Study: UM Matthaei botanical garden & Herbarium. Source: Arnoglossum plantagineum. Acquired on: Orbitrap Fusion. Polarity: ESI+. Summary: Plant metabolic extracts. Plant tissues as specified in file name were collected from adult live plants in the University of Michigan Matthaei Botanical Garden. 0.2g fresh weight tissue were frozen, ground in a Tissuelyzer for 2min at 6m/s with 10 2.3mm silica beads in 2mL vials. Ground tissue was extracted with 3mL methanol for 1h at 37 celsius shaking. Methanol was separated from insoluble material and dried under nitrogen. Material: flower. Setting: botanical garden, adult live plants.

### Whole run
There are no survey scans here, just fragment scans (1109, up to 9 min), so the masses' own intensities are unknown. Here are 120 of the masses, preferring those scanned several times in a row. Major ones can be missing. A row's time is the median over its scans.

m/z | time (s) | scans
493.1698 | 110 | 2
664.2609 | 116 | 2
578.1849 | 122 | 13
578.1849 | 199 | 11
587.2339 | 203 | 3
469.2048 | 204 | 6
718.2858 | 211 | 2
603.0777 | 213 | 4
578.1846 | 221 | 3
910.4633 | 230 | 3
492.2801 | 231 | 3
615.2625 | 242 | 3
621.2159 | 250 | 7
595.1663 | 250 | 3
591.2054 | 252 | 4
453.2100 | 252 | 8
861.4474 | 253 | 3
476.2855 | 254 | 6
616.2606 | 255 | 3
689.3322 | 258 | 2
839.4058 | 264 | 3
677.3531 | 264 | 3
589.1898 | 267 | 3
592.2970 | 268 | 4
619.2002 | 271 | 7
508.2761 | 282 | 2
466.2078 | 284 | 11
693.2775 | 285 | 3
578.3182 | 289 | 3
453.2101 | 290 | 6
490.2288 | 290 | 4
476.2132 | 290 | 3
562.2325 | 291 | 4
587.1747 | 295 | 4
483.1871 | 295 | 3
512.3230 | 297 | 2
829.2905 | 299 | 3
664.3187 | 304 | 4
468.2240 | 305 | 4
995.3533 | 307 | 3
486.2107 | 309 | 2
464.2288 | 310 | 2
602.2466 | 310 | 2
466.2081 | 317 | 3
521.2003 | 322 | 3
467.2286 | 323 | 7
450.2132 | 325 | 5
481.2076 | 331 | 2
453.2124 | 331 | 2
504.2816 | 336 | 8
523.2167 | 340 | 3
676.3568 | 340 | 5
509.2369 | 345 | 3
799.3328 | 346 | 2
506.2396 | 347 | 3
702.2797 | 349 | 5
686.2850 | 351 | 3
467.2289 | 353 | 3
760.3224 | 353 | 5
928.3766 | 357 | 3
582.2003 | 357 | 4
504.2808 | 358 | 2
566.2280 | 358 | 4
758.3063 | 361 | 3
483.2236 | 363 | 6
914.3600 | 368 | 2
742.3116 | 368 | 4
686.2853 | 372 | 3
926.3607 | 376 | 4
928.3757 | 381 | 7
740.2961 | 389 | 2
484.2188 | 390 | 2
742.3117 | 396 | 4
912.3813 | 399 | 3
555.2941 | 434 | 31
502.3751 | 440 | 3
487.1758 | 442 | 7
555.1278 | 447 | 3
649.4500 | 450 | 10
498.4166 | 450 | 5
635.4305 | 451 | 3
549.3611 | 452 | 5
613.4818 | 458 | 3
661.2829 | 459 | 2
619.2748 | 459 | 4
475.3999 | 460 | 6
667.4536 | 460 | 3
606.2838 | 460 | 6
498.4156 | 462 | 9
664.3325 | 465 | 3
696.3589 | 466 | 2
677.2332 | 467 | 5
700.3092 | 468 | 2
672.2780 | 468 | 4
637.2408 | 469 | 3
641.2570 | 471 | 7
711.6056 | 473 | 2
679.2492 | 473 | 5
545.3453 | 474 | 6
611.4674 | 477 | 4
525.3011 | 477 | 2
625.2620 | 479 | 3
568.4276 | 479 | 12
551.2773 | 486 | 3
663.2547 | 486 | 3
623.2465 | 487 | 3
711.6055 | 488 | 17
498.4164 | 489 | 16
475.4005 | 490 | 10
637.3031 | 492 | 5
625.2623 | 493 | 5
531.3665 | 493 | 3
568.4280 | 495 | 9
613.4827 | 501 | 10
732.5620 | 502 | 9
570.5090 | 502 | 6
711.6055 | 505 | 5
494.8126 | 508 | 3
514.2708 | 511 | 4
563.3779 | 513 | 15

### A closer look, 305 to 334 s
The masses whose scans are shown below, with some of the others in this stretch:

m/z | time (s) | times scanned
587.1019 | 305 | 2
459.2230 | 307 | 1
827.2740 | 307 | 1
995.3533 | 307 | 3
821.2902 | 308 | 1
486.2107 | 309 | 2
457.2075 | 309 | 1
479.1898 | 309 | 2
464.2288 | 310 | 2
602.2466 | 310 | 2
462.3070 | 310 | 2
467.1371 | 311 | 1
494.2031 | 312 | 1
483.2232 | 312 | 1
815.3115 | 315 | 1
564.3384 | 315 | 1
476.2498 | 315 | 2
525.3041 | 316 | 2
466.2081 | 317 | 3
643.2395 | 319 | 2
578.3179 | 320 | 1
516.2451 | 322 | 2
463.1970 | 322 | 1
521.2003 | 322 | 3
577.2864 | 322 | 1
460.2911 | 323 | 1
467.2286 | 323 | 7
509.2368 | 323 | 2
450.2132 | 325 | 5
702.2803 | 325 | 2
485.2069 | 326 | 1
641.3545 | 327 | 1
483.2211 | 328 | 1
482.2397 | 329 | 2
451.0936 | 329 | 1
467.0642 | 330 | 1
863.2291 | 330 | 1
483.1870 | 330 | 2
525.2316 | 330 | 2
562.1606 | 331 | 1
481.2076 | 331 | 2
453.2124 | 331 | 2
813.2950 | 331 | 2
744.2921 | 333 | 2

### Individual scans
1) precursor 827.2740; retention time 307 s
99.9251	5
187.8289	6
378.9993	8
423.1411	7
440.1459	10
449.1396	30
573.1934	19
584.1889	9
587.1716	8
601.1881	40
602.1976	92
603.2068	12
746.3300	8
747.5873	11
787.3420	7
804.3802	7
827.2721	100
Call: C39H48NaO18+; most likely C39H48O18 as [M+Na]+. No structure assigned.
Peak assignments:
- 423.1411 C22H24NaO7+
- 449.1396 C29H21O5+
- 573.1934 C27H34NaO12+
- 587.1716 C27H32NaO13+
- 601.1881 C28H34NaO13+
- 827.2721 C39H48NaO18+ (precursor)

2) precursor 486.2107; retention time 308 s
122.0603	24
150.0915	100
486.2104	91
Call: Best ion formula, uncertain: C26H32NO8+. A better scan would help confirm this.
Peak assignments:
- 122.0603 C7H8NO+
- 150.0915 C9H12NO+
- 486.2104 C26H32NO8+ (precursor)

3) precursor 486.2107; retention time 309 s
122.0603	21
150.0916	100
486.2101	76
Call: Best ion formula, uncertain: C26H32NO8+. A better scan would help confirm this.
Peak assignments:
- 122.0603 C7H8NO+
- 150.0916 C9H12NO+
- 486.2101 C26H32NO8+ (precursor)

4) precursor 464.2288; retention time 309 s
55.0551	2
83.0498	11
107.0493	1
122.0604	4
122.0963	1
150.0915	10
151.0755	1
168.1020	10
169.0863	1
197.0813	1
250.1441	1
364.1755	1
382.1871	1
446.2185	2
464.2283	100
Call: Composition C24H34NO8+; not identified further.
Peak assignments:
- 55.0551 C4H7+
- 83.0498 C5H7O+
- 107.0493 C7H7O+
- 122.0604 C7H8NO+
- 122.0963 C8H12N+
- 150.0915 C9H12NO+
- 151.0755 C9H11O2+
- 168.1020 C9H14NO2+
- 169.0863 C9H13O3+
- 197.0813 C10H13O4+
- 250.1441 C14H20NO3+
- 364.1755 C19H26NO6+
- 382.1871 C19H28NO7+ (C5H6O lost)
- 446.2185 C24H32NO7+ (H2O lost)
- 464.2283 C24H34NO8+ (precursor)

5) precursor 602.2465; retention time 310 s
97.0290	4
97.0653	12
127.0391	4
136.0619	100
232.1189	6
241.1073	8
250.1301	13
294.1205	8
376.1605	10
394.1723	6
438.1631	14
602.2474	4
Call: Best ion formula, uncertain: C27H40NO14+. A better scan would help confirm this. Much of the strong signal is not assigned to this ion.

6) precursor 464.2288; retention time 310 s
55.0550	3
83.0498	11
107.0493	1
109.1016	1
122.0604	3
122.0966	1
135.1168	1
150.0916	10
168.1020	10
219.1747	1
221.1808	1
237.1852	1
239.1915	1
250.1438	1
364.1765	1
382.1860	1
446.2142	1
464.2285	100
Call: C24H34NO8+; most likely C24H33NO8 as [M+H]+. No structure assigned.
Peak assignments:
- 55.0550 C4H7+
- 83.0498 C5H7O+
- 107.0493 C7H7O+
- 109.1016 C8H13+
- 122.0604 C7H8NO+
- 122.0966 C8H12N+
- 135.1168 C10H15+
- 150.0916 C9H12NO+
- 168.1020 C9H14NO2+
- 219.1747 C15H23O+
- 237.1852 C15H25O2+
- 250.1438 C14H20NO3+
- 364.1765 C19H26NO6+
- 382.1860 C19H28NO7+ (C5H6O lost)
- 464.2285 C24H34NO8+ (precursor)
Chance of each structure for C24H33NO8 [M+H]+:
- 0.10 CC=C(C)C(=O)OC1(C)C(=O)OCC2=CCN(C)CCC(OC(=O)C3(CC1C)OC3C)C2=O (in silico)
- 0.06 CC=C(C)C(=O)OC1(C)C(=O)OCC2=CCN(C)CCC(OC(=O)C(C(C)C)C13CO3)C2=O (in silico)
- 0.84 other

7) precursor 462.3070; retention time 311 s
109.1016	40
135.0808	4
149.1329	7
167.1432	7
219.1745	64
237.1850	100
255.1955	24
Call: C23H44NO8+; most likely C23H40O8 as [M+NH4]+. No structure assigned. A better scan would help confirm this.
Peak assignments:
- 109.1016 C8H13+
- 135.0808 C9H11O+
- 149.1329 C11H17+
- 167.1432 C11H19O+
- 219.1745 C15H23O+
- 237.1850 C15H25O2+
- 255.1955 C15H27O3+

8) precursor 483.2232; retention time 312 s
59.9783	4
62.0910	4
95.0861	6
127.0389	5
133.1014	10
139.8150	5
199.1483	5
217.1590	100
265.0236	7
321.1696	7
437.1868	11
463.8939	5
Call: C24H35O10+; most likely C24H34O10 as [M+H]+. No structure assigned. Class: Prenol lipids. A better scan would help confirm this.
Peak assignments:
- 95.0861 C7H11+
- 127.0389 C6H7O3+
- 133.1014 C10H13+
- 199.1483 C15H19+
- 217.1590 C15H21O+
- 321.1696 C18H25O5+

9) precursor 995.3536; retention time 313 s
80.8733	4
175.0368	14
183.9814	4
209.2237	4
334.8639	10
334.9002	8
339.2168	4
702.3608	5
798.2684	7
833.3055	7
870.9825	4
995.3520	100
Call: Composition C48H60NaO21+; not identified further. A better scan would help confirm this.

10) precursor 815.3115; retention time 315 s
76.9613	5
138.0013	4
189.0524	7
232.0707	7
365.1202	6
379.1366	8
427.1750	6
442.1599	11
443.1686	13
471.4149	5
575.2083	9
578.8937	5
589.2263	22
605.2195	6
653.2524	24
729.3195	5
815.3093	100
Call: C39H52NaO17+; most likely C39H52O17 as [M+Na]+. No structure assigned. A better scan would help confirm this.
Peak assignments:
- 189.0524 C9H10NaO3+
- 232.0707 C11H13NaO4+•
- 365.1202 C16H22NaO8+
- 379.1366 C17H24NaO8+
- 442.1599 C22H27NaO8+•
- 575.2083 C27H36NaO12+
- 605.2195 C28H38NaO13+
- 815.3093 C39H52NaO17+ (precursor)

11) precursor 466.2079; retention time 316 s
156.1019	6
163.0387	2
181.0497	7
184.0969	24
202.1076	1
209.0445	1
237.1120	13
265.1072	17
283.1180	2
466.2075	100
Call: Best ion formula, uncertain: C23H32NO9+. A better scan would help confirm this.
Peak assignments:
- 156.1019 C8H14NO2+
- 163.0387 C9H7O3+
- 181.0497 C9H9O4+
- 184.0969 C9H14NO3+
- 202.1076 C9H16NO4+
- 209.0445 C10H9O5+
- 237.1120 C13H17O4+
- 265.1072 C14H17O5+
- 283.1180 C14H19O6+
- 466.2075 C23H32NO9+ (precursor)

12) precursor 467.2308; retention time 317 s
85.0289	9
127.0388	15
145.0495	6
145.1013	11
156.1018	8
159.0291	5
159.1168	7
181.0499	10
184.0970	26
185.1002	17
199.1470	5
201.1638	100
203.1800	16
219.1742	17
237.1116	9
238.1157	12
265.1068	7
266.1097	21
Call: By mass alone: 159.1168 C12H15+, 145.1013 C11H13+, 85.0289 C4H5O2+. No confident formula. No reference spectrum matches.

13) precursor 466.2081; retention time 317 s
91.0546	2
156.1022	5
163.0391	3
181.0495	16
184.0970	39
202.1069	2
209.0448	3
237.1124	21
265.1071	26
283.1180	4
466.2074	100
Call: Best ion formula, uncertain: C23H32NO9+. A better scan would help confirm this.
Peak assignments:
- 91.0546 C7H7+
- 156.1022 C8H14NO2+
- 163.0391 C9H7O3+
- 181.0495 C9H9O4+
- 184.0970 C9H14NO3+
- 202.1069 C9H16NO4+
- 209.0448 C10H9O5+
- 237.1124 C13H17O4+
- 265.1071 C14H17O5+
- 283.1180 C14H19O6+
- 466.2074 C23H32NO9+ (precursor)

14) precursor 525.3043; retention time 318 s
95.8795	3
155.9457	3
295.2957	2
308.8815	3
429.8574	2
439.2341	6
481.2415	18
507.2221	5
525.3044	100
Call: Best ion formula, uncertain: C26H46NaO9+. A better scan would help confirm this.

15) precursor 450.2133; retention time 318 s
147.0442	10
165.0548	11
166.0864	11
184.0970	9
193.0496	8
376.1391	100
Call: Best ion formula, uncertain: C23H32NO8+.
Peak assignments:
- 147.0442 C9H7O2+
- 165.0548 C9H9O3+
- 166.0864 C9H12NO2+
- 184.0970 C9H14NO3+
- 193.0496 C10H9O4+
- 376.1391 C19H22NO7+ (C4H10O lost)

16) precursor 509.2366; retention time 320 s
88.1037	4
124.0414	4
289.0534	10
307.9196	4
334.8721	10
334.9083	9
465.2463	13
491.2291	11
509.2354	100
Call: Composition C24H38NaO10+; not identified further. A better scan would help confirm this.

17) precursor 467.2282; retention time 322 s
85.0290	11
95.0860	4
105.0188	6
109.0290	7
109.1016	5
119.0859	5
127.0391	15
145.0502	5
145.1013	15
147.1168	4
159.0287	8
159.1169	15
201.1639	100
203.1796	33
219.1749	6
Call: Composition C24H35O9+; not identified further. A better scan would help confirm this.
Peak assignments:
- 85.0290 C4H5O2+
- 95.0860 C7H11+
- 105.0188 C3H5O4+
- 109.0290 C6H5O2+
- 109.1016 C8H13+
- 119.0859 C9H11+
- 127.0391 C6H7O3+
- 145.0502 C6H9O4+
- 145.1013 C11H13+
- 147.1168 C11H15+
- 159.0287 C6H7O5+
- 159.1169 C12H15+
- 201.1639 C15H21+
- 203.1796 C15H23+
- 219.1749 C15H23O+

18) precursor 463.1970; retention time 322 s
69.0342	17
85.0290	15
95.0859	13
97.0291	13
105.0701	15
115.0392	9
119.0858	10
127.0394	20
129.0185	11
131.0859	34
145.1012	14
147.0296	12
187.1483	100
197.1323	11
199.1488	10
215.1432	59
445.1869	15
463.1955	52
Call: Composition C24H31O9+; not identified further. Class: Prenol lipids.
Peak assignments:
- 69.0342 C4H5O+
- 85.0290 C4H5O2+
- 95.0859 C7H11+
- 97.0291 C5H5O2+
- 105.0701 C8H9+
- 115.0392 C5H7O3+
- 119.0858 C9H11+
- 127.0394 C6H7O3+
- 129.0185 C5H5O4+
- 131.0859 C10H11+
- 145.1012 C11H13+
- 147.0296 C5H7O5+
- 187.1483 C14H19+
- 197.1323 C15H17+
- 199.1488 C15H19+
- 215.1432 C15H19O+
- 445.1869 C24H29O8+ (H2O lost)
- 463.1955 C24H31O9+ (precursor)

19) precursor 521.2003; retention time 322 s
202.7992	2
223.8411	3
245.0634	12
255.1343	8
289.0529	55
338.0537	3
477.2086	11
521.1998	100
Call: C24H34NaO11+; most likely C24H34O11 as [M+Na]+. No structure assigned.
Peak assignments:
- 245.0634 C8H14NaO7+
- 289.0529 C9H14NaO9+
- 477.2086 C23H34NaO9+ (CO2 lost)
- 521.1998 C24H34NaO11+ (precursor)

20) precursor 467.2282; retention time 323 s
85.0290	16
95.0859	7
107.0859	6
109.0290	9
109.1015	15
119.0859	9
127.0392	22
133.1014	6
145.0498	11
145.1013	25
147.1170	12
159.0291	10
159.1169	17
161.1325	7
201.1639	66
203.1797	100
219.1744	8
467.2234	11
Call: Composition C24H35O9+; not identified further. A better scan would help confirm this.
Peak assignments:
- 85.0290 C4H5O2+
- 95.0859 C7H11+
- 107.0859 C8H11+
- 109.0290 C6H5O2+
- 109.1015 C8H13+
- 119.0859 C9H11+
- 127.0392 C6H7O3+
- 133.1014 C10H13+
- 145.0498 C6H9O4+
- 145.1013 C11H13+
- 147.1170 C11H15+
- 159.0291 C6H7O5+
- 159.1169 C12H15+
- 161.1325 C12H17+
- 201.1639 C15H21+
- 203.1797 C15H23+
- 219.1744 C15H23O+
- 467.2234 C24H35O9+ (precursor)

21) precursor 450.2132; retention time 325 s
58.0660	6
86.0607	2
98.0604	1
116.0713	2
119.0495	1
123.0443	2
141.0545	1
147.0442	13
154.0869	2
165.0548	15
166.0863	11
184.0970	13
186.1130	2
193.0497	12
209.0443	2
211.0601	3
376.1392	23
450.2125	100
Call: Best ion formula, uncertain: C23H32NO8+.
Peak assignments:
- 58.0660 C3H8N+
- 86.0607 C4H8NO+
- 98.0604 C5H8NO+
- 116.0713 C5H10NO2+
- 119.0495 C8H7O+
- 123.0443 C7H7O2+
- 141.0545 C7H9O3+
- 147.0442 C9H7O2+
- 154.0869 C8H12NO2+
- 165.0548 C9H9O3+
- 166.0863 C9H12NO2+
- 184.0970 C9H14NO3+
- 186.1130 C9H16NO3+
- 193.0497 C10H9O4+
- 209.0443 C10H9O5+
- 211.0601 C10H11O5+
- 376.1392 C19H22NO7+ (C4H10O lost)
- 450.2125 C23H32NO8+ (precursor)

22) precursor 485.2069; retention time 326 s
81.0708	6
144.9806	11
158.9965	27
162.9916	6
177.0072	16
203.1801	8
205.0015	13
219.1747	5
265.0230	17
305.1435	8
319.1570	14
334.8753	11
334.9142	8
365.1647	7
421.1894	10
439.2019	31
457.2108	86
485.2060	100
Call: Precursor loses CO to 457.2108, CH2O2 to 439.2019. By mass alone: 81.0708 C6H9+. Ranked ion formulas (unconfirmed): C21H33N4O7S+ 0.13. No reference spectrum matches.

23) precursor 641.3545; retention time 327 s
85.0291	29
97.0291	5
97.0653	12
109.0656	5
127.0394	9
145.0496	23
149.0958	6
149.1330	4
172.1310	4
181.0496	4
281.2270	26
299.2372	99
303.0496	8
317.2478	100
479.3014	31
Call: C33H53O12+; most likely C33H52O12 as [M+H]+. No structure assigned.
Peak assignments:
- 85.0291 C4H5O2+
- 97.0291 C5H5O2+
- 97.0653 C6H9O+
- 109.0656 C7H9O+
- 127.0394 C6H7O3+
- 145.0496 C6H9O4+
- 149.0958 C10H13O+
- 149.1330 C11H17+
- 181.0496 C9H9O4+
- 281.2270 C21H29+
- 299.2372 C21H31O+
- 303.0496 C15H11O7+
- 317.2478 C21H33O2+
- 479.3014 C27H43O7+

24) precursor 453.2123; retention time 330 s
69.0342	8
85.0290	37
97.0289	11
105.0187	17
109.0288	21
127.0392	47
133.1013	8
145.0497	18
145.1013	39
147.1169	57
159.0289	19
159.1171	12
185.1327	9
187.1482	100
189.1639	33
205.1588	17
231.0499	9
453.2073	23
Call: Composition C23H33O9+; not identified further.
Peak assignments:
- 69.0342 C4H5O+
- 85.0290 C4H5O2+
- 97.0289 C5H5O2+
- 105.0187 C3H5O4+
- 109.0288 C6H5O2+
- 127.0392 C6H7O3+
- 133.1013 C10H13+
- 145.0497 C6H9O4+
- 145.1013 C11H13+
- 147.1169 C11H15+
- 159.0289 C6H7O5+
- 159.1171 C12H15+
- 185.1327 C14H17+
- 187.1482 C14H19+
- 189.1639 C14H21+
- 205.1588 C14H21O+
- 231.0499 C9H11O7+
- 453.2073 C23H33O9+ (precursor)

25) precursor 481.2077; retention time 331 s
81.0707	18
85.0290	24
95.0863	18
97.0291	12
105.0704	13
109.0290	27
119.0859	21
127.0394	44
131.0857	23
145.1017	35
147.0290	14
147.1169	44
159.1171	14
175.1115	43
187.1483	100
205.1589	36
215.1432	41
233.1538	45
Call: Composition C24H33O10+; not identified further.
Peak assignments:
- 81.0707 C6H9+
- 85.0290 C4H5O2+
- 95.0863 C7H11+
- 97.0291 C5H5O2+
- 105.0704 C8H9+
- 109.0290 C6H5O2+
- 119.0859 C9H11+
- 127.0394 C6H7O3+
- 131.0857 C10H11+
- 145.1017 C11H13+
- 147.0290 C5H7O5+
- 147.1169 C11H15+
- 159.1171 C12H15+
- 175.1115 C12H15O+
- 187.1483 C14H19+
- 205.1589 C14H21O+
- 215.1432 C15H19O+
- 233.1538 C15H21O2+

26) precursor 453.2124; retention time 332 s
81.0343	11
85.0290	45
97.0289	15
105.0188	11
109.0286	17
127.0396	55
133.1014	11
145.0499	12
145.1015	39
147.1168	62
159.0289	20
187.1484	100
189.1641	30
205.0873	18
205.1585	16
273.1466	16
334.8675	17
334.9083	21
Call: Composition C23H33O9+; not identified further.
Peak assignments:
- 81.0343 C5H5O+
- 85.0290 C4H5O2+
- 97.0289 C5H5O2+
- 105.0188 C3H5O4+
- 109.0286 C6H5O2+
- 127.0396 C6H7O3+
- 133.1014 C10H13+
- 145.0499 C6H9O4+
- 145.1015 C11H13+
- 147.1168 C11H15+
- 159.0289 C6H7O5+
- 187.1484 C14H19+
- 189.1641 C14H21+
- 205.1585 C14H21O+

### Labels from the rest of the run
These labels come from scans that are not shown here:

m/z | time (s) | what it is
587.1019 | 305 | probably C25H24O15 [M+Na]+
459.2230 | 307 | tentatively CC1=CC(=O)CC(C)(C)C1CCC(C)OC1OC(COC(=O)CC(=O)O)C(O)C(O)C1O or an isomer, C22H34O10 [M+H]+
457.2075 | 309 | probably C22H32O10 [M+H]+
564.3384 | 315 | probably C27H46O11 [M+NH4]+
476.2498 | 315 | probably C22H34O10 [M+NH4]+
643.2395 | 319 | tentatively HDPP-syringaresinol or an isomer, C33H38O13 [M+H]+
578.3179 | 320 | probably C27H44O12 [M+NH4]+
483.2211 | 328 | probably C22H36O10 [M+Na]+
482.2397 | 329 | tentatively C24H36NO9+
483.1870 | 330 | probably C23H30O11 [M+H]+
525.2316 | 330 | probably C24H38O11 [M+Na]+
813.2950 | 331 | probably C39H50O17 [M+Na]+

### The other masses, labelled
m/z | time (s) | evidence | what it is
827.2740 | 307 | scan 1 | probably C39H48O18 [M+Na]+
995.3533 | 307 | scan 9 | probably C48H60NaO21+
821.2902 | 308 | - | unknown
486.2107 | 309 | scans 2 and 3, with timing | tentatively C26H32NO8+, though it may just be [M+Na]+ of the molecule that gives 464.2288 (C24H33NO8)
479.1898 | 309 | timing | probably [M+Na]+ of the molecule that gives 457.2075 (C22H32O10)
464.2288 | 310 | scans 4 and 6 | probably C24H33NO8 [M+H]+
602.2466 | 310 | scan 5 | tentatively C27H40NO14+ (the spectrum may be mixed)
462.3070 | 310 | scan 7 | probably C23H40O8 [M+NH4]+
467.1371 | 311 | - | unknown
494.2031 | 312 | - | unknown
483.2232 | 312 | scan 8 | probably C24H34O10 [M+H]+
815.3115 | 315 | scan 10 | probably C39H52O17 [M+Na]+
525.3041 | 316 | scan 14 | tentatively C26H46NaO9+
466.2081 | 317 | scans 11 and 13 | tentatively C23H32NO9+
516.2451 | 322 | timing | probably [M+NH4]+ of the molecule that gives 521.2003 (C24H34O11)
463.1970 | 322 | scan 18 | C24H31O9+
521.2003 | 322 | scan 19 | probably C24H34O11 [M+Na]+
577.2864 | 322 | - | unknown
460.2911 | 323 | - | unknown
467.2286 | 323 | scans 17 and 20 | probably C24H35O9+
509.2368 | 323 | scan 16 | probably C24H38NaO10+
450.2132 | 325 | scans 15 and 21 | tentatively C23H32NO8+
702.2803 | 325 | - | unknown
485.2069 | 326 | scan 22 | unknown
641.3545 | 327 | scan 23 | probably C33H52O12 [M+H]+
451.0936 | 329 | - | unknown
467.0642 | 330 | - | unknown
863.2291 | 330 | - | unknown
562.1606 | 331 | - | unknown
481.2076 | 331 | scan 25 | C24H33O10+
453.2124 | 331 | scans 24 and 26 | C23H33O9+
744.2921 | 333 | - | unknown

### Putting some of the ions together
- At 309 s, 2 masses probably come from one molecule, C22H32O10: 457.2075 [M+H]+ and 479.1898 [M+Na]+.
- At 322 s, 2 masses probably come from one molecule, C24H34O11: 521.2003 [M+Na]+ and 516.2451 [M+NH4]+.